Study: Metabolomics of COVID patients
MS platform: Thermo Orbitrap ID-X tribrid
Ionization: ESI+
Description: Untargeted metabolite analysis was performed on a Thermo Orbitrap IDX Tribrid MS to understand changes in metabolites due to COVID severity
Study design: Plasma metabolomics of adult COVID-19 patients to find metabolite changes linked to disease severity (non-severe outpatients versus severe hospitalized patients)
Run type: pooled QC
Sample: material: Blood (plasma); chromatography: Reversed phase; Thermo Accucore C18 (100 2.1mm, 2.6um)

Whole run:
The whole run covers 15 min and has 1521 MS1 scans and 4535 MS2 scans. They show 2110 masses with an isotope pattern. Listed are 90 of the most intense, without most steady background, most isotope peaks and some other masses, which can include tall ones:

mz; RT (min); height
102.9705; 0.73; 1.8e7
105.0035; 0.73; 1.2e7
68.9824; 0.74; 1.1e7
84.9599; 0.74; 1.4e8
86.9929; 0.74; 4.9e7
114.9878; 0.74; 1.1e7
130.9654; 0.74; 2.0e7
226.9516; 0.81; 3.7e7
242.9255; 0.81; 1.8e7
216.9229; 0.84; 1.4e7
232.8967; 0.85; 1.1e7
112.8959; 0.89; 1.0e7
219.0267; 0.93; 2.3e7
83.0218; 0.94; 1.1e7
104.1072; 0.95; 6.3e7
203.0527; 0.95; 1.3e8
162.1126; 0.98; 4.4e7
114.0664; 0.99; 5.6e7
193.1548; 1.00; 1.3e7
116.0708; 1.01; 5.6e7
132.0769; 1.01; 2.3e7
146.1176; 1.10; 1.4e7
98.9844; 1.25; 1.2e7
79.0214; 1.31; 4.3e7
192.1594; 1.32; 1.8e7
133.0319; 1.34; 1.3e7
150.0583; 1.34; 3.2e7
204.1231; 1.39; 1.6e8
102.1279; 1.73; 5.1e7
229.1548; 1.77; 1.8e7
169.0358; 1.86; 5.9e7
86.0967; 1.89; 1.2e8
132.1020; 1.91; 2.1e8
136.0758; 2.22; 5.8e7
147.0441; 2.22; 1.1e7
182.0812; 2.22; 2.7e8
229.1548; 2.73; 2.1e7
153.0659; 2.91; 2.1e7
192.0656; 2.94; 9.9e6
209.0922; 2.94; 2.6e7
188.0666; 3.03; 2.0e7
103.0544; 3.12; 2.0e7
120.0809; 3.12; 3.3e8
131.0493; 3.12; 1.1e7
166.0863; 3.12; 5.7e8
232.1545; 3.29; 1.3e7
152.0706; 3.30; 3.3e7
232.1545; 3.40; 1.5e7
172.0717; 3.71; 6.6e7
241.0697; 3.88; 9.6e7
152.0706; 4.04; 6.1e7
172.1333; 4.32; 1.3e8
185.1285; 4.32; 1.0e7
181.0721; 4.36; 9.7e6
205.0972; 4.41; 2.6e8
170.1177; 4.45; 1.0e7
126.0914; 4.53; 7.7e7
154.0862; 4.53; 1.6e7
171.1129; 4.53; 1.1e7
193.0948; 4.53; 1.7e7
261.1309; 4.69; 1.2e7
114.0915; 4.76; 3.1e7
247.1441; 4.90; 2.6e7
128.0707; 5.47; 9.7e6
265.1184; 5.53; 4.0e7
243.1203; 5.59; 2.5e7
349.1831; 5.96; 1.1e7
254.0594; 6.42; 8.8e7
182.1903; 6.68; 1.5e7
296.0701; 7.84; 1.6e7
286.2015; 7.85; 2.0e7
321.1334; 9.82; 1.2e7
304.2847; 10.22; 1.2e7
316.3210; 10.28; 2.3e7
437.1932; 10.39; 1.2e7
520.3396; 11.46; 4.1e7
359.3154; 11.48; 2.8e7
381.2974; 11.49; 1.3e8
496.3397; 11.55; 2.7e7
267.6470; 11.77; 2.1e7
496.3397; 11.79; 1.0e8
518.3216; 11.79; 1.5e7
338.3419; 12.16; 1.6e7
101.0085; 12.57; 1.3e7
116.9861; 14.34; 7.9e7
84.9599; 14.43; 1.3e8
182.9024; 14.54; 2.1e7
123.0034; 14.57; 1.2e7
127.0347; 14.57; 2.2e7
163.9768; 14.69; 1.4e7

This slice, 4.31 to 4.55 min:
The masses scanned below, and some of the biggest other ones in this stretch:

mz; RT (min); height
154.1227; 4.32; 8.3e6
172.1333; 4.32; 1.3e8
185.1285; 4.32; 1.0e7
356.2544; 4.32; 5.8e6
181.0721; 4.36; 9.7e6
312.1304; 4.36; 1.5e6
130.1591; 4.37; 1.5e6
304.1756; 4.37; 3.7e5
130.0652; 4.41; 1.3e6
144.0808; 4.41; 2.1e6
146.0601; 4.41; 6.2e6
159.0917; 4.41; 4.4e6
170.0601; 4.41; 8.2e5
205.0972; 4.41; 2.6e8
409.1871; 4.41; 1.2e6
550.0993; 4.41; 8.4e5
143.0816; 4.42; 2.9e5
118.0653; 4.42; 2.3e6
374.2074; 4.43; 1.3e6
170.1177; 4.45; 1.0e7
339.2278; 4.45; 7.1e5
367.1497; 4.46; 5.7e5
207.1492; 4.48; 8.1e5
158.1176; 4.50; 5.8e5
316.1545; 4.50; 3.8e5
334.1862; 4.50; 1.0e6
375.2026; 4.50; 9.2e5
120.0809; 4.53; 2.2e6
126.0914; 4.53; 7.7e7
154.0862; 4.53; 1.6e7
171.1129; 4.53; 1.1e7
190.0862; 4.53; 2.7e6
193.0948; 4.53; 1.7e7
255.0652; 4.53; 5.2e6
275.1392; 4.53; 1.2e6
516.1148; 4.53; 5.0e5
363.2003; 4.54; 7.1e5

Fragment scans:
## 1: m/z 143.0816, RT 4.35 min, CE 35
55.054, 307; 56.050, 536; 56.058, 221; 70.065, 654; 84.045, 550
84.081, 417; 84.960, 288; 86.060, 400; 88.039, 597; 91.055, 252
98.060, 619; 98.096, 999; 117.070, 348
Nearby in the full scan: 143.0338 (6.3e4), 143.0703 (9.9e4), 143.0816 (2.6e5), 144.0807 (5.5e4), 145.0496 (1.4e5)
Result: Tentative composition C6H11N2O2+. Confidence 0.70.
Peak assignments:
98.060 = C5H8NO+ loss of CH3NO
88.039 = C3H6NO2+ loss of C3H5N
86.060 = C4H8NO+ loss of C2H3NO
84.081 = C5H10N+ loss of CHNO2
84.045 = C4H6NO+ loss of C2H5NO
70.065 = C4H8N+ loss of C2H3NO2
56.050 = C3H6N+ loss of C3H5NO2
55.054 = C4H7+ loss of C2H4N2O2

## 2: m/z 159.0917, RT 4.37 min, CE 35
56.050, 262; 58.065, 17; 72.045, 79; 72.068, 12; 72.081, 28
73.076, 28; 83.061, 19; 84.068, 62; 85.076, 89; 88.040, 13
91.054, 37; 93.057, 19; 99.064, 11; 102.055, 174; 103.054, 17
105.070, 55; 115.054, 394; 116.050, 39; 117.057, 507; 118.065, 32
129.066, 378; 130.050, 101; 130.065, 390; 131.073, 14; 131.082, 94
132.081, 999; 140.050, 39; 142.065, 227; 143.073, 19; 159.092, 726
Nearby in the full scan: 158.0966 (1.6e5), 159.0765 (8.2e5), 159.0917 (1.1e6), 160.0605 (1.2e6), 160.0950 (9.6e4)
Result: Likely formula C10H10N2 ([M+H]+, ion C10H11N2+). Confidence 0.86.
Peak assignments:
159.092 = precursor
142.065 = C10H8N+ loss of NH3
132.081 = C9H10N+ loss of HCN
130.065 = C9H8N+ loss of CH3N
117.057 = C8H7N+•
115.054 = C9H7+ loss of CH4N2
105.070 = C8H9+ loss of C2H2N2
56.050 = C3H6N+
Chance of each structure for C10H10N2 [M+H]+:
0.40 1,2,3,4-tetrahydropyrrolo[2,3-b]indole, c1ccc2c3c([nH]c2c1)NCC3
0.16 3-(aziridin-2-yl)-1H-indole, c1ccc2c(C3CN3)c[nH]c2c1
0.44 not listed

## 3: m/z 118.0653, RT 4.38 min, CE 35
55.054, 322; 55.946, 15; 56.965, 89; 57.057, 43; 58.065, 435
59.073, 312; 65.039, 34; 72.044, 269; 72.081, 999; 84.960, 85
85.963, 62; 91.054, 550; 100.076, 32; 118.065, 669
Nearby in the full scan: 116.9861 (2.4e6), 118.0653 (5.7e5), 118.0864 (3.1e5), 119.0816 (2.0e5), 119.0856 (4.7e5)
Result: Tentative composition C8H8N+.

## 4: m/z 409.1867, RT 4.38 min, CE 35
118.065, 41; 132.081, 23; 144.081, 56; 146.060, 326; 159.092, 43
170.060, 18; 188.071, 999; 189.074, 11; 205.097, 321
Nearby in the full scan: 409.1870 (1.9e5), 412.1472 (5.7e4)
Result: The ion is C22H25N4O4+. Confidence 0.99. Class: Indoles and derivatives.
Peak assignments:
205.097 = C11H13N2O2+
188.071 = C11H10NO2+
159.092 = C10H11N2+
146.060 = C9H8NO+
144.081 = C10H10N+
118.065 = C8H8N+

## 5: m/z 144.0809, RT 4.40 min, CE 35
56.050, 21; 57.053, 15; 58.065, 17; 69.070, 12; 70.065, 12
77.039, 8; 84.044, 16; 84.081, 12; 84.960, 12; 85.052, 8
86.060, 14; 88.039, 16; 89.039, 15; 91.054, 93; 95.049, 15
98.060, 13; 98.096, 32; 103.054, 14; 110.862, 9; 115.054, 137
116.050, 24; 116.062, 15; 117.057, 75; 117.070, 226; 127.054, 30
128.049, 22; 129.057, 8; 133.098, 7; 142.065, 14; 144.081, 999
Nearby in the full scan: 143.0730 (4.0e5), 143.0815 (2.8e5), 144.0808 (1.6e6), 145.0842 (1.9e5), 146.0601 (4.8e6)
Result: The ion is C10H10N+. May be an in-source fragment. Confidence 0.99.
Peak assignments:
144.081 = precursor
128.049 = C9H6N+ loss of CH4
127.054 = C10H7+ loss of NH3
117.070 = C9H9+ loss of HCN
117.057 = C8H7N+•
116.050 = C8H6N+ loss of C2H4
115.054 = C9H7+ loss of CH3N
103.054 = C8H7+ loss of C2H3N
91.054 = C7H7+ loss of C3H3N
89.039 = C7H5+ loss of C3H5N
56.050 = C3H6N+ loss of C7H4

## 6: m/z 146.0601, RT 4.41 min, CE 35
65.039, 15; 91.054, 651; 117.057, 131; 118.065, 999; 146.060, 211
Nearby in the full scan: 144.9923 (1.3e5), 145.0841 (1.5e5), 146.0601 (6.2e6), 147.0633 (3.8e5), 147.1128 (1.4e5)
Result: The ion is C9H8NO+. May be an in-source fragment. Confidence 1.00.
Peak assignments:
146.060 = precursor
118.065 = C8H8N+ loss of CO
117.057 = C8H7N+•
91.054 = C7H7+ loss of C2HNO

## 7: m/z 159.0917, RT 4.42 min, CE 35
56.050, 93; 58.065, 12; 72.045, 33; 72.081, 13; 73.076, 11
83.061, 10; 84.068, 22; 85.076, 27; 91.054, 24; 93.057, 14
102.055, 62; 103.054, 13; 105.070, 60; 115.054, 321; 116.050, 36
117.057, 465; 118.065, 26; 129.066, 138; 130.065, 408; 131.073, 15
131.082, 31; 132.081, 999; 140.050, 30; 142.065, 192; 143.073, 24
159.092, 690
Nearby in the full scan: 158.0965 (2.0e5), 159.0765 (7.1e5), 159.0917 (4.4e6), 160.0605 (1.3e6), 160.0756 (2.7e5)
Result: Likely formula C10H10N2 ([M+H]+, ion C10H11N2+). Confidence 0.86.
Peak assignments:
159.092 = precursor
142.065 = C10H8N+ loss of NH3
132.081 = C9H10N+ loss of HCN
130.065 = C9H8N+ loss of CH3N
117.057 = C8H7N+•
115.054 = C9H7+ loss of CH4N2
105.070 = C8H9+ loss of C2H2N2
56.050 = C3H6N+
Chance of each structure for C10H10N2 [M+H]+:
0.40 1,2,3,4-tetrahydropyrrolo[2,3-b]indole, c1ccc2c3c([nH]c2c1)NCC3
0.16 3-(aziridin-2-yl)-1H-indole, c1ccc2c(C3CN3)c[nH]c2c1
0.44 not listed

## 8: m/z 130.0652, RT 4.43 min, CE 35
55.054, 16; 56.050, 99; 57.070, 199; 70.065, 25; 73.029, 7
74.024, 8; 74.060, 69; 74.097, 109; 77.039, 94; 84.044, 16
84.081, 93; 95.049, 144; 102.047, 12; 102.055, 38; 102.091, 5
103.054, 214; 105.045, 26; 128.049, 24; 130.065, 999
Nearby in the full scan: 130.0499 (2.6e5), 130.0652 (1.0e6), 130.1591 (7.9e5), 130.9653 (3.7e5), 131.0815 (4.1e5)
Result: Appears at about the same time as scan 7, whose fragments include this mass, so it may be a piece formed before the scan. Without that clue: The ion is C9H8N+. The spectrum may be mixed.

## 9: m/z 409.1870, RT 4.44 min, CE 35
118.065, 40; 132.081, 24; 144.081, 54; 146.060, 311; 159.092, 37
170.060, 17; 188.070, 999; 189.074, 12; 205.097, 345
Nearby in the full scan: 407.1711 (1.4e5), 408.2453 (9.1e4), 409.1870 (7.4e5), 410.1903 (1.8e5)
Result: The ion is C22H25N4O4+. Confidence 0.99. Class: Indoles and derivatives.
Peak assignments:
205.097 = C11H13N2O2+
188.070 = C11H10NO2+
146.060 = C9H8NO+
144.081 = C10H10N+
118.065 = C8H8N+

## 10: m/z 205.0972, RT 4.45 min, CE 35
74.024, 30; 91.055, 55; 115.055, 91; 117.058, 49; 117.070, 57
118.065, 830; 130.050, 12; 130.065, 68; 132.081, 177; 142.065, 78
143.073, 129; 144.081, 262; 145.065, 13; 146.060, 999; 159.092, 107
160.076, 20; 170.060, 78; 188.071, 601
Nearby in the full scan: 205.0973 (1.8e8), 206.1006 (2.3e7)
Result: C11H12N2O2, seen as [M+H]+. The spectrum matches Tryptophan, NC(Cc1c[nH]c2ccccc12)C(=O)O (MSI level 2). Regioisomers cannot be ruled out by MS2. (Organoheterocyclic compounds / Indoles and derivatives).
Peak assignments:
188.071 = C11H10NO2+ loss of NH3
170.060 = C11H8NO+ loss of H2O + NH3
160.076 = C10H10NO+ loss of CH3NO
159.092 = C10H11N2+ tryptophan immonium
146.060 = C9H8NO+ loss of C2H5NO
144.081 = C10H10N+ loss of CH3NO2
143.073 = C10H9N+•
142.065 = C10H8N+ loss of CH5NO2
132.081 = C9H10N+ loss of C2H3NO2
130.065 = C9H8N+ indolylmethyl (quinolinium)
118.065 = C8H8N+ loss of C3H5NO2
117.070 = C9H9+ loss of C2H4N2O2
115.055 = C9H7+ loss of C2H6N2O2
91.055 = C7H7+
74.024 = C2H4NO2+

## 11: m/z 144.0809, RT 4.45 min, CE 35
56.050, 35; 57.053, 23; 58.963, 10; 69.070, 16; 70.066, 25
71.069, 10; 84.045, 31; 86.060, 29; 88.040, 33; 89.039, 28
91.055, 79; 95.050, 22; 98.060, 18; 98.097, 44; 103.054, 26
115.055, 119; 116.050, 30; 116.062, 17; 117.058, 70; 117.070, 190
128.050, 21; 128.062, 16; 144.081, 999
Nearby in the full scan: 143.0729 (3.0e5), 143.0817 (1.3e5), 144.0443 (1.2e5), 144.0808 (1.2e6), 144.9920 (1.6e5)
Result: Appears at about the same time as scan 10, whose fragments include this mass, so it may be a piece formed before the scan. Without that clue: The ion is C10H10N+. May be an in-source fragment. Confidence 0.99.
Peak assignments:
144.081 = precursor
128.050 = C9H6N+ loss of CH4
117.070 = C9H9+ loss of HCN
117.058 = C8H7N+•
116.050 = C8H6N+ loss of C2H4
115.055 = C9H7+ loss of CH3N
103.054 = C8H7+ loss of C2H3N
91.055 = C7H7+ loss of C3H3N
89.039 = C7H5+ loss of C3H5N
56.050 = C3H6N+ loss of C7H4

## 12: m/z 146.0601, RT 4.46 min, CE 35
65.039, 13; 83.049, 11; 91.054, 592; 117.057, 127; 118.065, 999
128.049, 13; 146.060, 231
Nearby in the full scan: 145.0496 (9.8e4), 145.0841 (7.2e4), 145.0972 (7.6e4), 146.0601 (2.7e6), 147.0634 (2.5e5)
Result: Appears at about the same time as scan 10, whose fragments include this mass, so it may be a piece formed before the scan. Without that clue: The ion is C9H8NO+. May be an in-source fragment. Confidence 1.00.
Peak assignments:
146.060 = precursor
118.065 = C8H8N+ loss of CO
117.057 = C8H7N+•
91.054 = C7H7+ loss of C2HNO

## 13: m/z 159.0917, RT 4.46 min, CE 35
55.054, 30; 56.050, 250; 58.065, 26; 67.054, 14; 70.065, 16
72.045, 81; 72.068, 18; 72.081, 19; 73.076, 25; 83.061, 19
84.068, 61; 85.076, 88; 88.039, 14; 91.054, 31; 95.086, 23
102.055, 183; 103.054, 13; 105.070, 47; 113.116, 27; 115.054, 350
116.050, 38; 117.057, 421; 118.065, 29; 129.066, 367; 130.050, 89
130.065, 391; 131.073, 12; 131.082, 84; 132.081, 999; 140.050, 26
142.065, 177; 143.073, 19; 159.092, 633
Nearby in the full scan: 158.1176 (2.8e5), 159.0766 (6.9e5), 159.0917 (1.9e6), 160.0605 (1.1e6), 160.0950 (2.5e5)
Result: Appears at about the same time as scan 10, whose fragments include this mass, so it may be a piece broken off in the ion source. Going by this scan only: Likely formula C10H10N2 ([M+H]+, ion C10H11N2+). Confidence 0.86.
Peak assignments:
159.092 = precursor
142.065 = C10H8N+ loss of NH3
132.081 = C9H10N+ loss of HCN
130.065 = C9H8N+ loss of CH3N
117.057 = C8H7N+•
115.054 = C9H7+ loss of CH4N2
105.070 = C8H9+ loss of C2H2N2
56.050 = C3H6N+
Chance of each structure for C10H10N2 [M+H]+:
0.40 1,2,3,4-tetrahydropyrrolo[2,3-b]indole, c1ccc2c3c([nH]c2c1)NCC3
0.16 3-(aziridin-2-yl)-1H-indole, c1ccc2c(C3CN3)c[nH]c2c1
0.44 not listed

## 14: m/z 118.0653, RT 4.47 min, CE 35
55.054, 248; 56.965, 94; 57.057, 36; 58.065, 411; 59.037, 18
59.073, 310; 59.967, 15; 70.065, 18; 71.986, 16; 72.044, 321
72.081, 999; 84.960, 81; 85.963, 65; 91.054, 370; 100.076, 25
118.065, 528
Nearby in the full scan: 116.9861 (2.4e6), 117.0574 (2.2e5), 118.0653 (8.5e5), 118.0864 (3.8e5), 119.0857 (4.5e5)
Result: Elutes with scan 10, which has this ion among its fragments, so it may be a piece broken off in the ion source. Without that clue: Tentative composition C8H8N+.

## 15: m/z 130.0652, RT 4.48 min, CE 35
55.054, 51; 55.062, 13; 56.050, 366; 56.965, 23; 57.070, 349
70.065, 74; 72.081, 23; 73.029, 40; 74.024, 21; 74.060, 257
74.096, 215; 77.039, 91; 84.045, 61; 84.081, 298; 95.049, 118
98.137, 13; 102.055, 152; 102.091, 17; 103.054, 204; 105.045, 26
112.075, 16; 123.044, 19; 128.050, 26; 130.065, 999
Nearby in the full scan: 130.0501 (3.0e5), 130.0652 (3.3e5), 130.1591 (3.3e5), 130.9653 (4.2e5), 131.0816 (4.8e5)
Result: Elutes with scan 7, whose fragments include this mass, so it may be a piece formed before the scan. Without that clue: The ion is C9H8N+. A better scan would help confirm this. The spectrum may be mixed.

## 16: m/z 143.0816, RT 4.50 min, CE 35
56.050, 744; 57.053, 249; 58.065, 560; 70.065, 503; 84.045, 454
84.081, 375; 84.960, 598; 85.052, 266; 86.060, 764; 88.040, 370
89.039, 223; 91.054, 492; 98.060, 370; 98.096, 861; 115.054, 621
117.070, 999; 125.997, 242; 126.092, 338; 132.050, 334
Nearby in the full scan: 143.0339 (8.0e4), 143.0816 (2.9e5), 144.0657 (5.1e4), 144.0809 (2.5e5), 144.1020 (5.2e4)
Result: Losses from the precursor: CH3NO to 98.060. Small ions: 98.060 C5H8NO+, 91.054 C7H7+, 88.040 C3H6NO2+, 86.060 C4H8NO+, 84.081 C5H10N+, 84.045 C4H6NO+, 70.065 C4H8N+, 58.065 C3H8N+, 56.050 C3H6N+. Commonly read as 91.054 (benzyl or tropylium), 84.081 (lysine or pipecolate immonium), 84.045 (glutamate or glutamine fragment), though other structures fit.

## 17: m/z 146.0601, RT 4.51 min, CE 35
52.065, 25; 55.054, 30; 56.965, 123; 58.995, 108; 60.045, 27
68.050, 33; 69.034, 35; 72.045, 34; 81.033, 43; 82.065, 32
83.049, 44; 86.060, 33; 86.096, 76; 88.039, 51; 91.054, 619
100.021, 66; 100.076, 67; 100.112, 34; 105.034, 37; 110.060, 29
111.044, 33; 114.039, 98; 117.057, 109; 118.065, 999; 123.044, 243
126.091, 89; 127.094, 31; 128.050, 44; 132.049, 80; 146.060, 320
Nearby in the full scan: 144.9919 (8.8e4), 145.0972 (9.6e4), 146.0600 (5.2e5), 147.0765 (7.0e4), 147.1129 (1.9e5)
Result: Appears at about the same time as scan 10, whose fragments include this mass, so it may be a piece formed before the scan. Without that clue: The ion is C9H8NO+. May be an in-source fragment. Confidence 1.00.
Peak assignments:
146.060 = precursor
128.050 = C9H6N+ loss of H2O
118.065 = C8H8N+ loss of CO
117.057 = C8H7N+•
91.054 = C7H7+ loss of C2HNO
81.033 = C5H5O+ loss of C4H3N

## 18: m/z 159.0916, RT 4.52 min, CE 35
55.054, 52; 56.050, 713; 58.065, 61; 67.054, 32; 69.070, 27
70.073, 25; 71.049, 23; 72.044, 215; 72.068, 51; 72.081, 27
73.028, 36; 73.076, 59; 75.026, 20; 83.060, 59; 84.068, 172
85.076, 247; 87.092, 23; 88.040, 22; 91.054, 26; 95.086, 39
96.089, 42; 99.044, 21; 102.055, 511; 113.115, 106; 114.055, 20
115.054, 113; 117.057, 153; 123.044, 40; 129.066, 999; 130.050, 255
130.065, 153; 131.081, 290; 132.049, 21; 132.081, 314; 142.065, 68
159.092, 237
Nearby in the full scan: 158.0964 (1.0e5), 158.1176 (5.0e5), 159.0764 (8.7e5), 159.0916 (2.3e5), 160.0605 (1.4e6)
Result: Comes out with scan 10, which has this ion among its fragments, so it may be a piece formed before the scan. From this scan alone: Likely formula C10H10N2 ([M+H]+, ion C10H11N2+). The spectrum may be mixed.

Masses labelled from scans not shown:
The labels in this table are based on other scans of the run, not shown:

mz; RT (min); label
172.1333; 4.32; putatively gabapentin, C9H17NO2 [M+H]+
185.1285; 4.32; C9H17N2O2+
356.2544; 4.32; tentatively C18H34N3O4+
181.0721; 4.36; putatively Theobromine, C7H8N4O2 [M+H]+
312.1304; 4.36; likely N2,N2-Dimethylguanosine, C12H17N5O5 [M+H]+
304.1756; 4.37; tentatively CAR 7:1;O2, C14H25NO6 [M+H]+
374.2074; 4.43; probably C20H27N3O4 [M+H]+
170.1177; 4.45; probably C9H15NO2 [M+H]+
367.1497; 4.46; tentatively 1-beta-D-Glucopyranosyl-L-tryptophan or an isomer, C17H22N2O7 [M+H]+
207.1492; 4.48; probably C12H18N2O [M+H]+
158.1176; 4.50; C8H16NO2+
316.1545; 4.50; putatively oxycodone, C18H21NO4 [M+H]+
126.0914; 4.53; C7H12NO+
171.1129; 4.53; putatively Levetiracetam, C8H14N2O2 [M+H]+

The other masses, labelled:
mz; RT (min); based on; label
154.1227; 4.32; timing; probably [M+H-H2O]+ of the molecule that gives 172.1333 (putatively gabapentin)
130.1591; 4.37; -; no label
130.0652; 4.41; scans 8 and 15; probably C9H8N+ (the spectrum may be mixed)
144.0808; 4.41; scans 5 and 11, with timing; C10H10N+, probably an in-source fragment of the molecule that gives 205.0972 (putatively Tryptophan)
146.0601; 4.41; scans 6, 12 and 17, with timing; C9H8NO+, probably an in-source fragment of the molecule that gives 205.0972 (putatively Tryptophan)
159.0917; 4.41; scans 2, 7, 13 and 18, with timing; C10H11N2+, probably an in-source fragment of the molecule that gives 205.0972 (putatively Tryptophan)
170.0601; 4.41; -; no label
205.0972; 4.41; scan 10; putatively Tryptophan, C11H12N2O2 [M+H]+
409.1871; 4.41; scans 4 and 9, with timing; probably [2M+H]+ of the molecule that gives 205.0972 (putatively Tryptophan)
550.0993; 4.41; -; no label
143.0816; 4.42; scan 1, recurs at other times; tentatively C6H11N2O2+ (perhaps background, or a peak's tail)
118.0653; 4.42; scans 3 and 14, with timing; C8H8N+, probably an in-source fragment of the molecule that gives 205.0972 (putatively Tryptophan)
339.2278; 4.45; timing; probably [2M+H]+ of the molecule that gives 170.1177 (C9H15NO2)
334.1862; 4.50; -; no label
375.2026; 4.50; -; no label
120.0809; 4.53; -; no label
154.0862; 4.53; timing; probably [M+H-NH3]+ of the molecule that gives 171.1129 (putatively Levetiracetam)
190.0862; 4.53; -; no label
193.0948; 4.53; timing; probably [M+Na]+ of the molecule that gives 171.1129 (putatively Levetiracetam)
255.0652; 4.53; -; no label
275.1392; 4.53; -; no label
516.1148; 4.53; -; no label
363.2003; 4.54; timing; probably [2M+Na]+ of the molecule that gives 171.1129 (putatively Levetiracetam)

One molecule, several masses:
- At 4.32 min, 2 masses probably come from one molecule, putatively gabapentin (C9H17NO2): 172.1333 [M+H]+ and 154.1227 [M+H-H2O]+.
- At 4.41 min, 6 masses probably come from one molecule, putatively Tryptophan (C11H12N2O2): 205.0972 [M+H]+, 409.1871 [2M+H]+, 118.0653 fragment, 144.0808 fragment, 146.0601 fragment and 159.0917 fragment.
- At 4.45 min, 2 masses probably come from one molecule, C9H15NO2: 170.1177 [M+H]+ and 339.2278 [2M+H]+.
- At 4.53 min, 4 masses probably come from one molecule, putatively Levetiracetam (C8H14N2O2): 171.1129 [M+H]+, 193.0948 [M+Na]+, 363.2003 [2M+Na]+ and 154.0862 [M+H-NH3]+.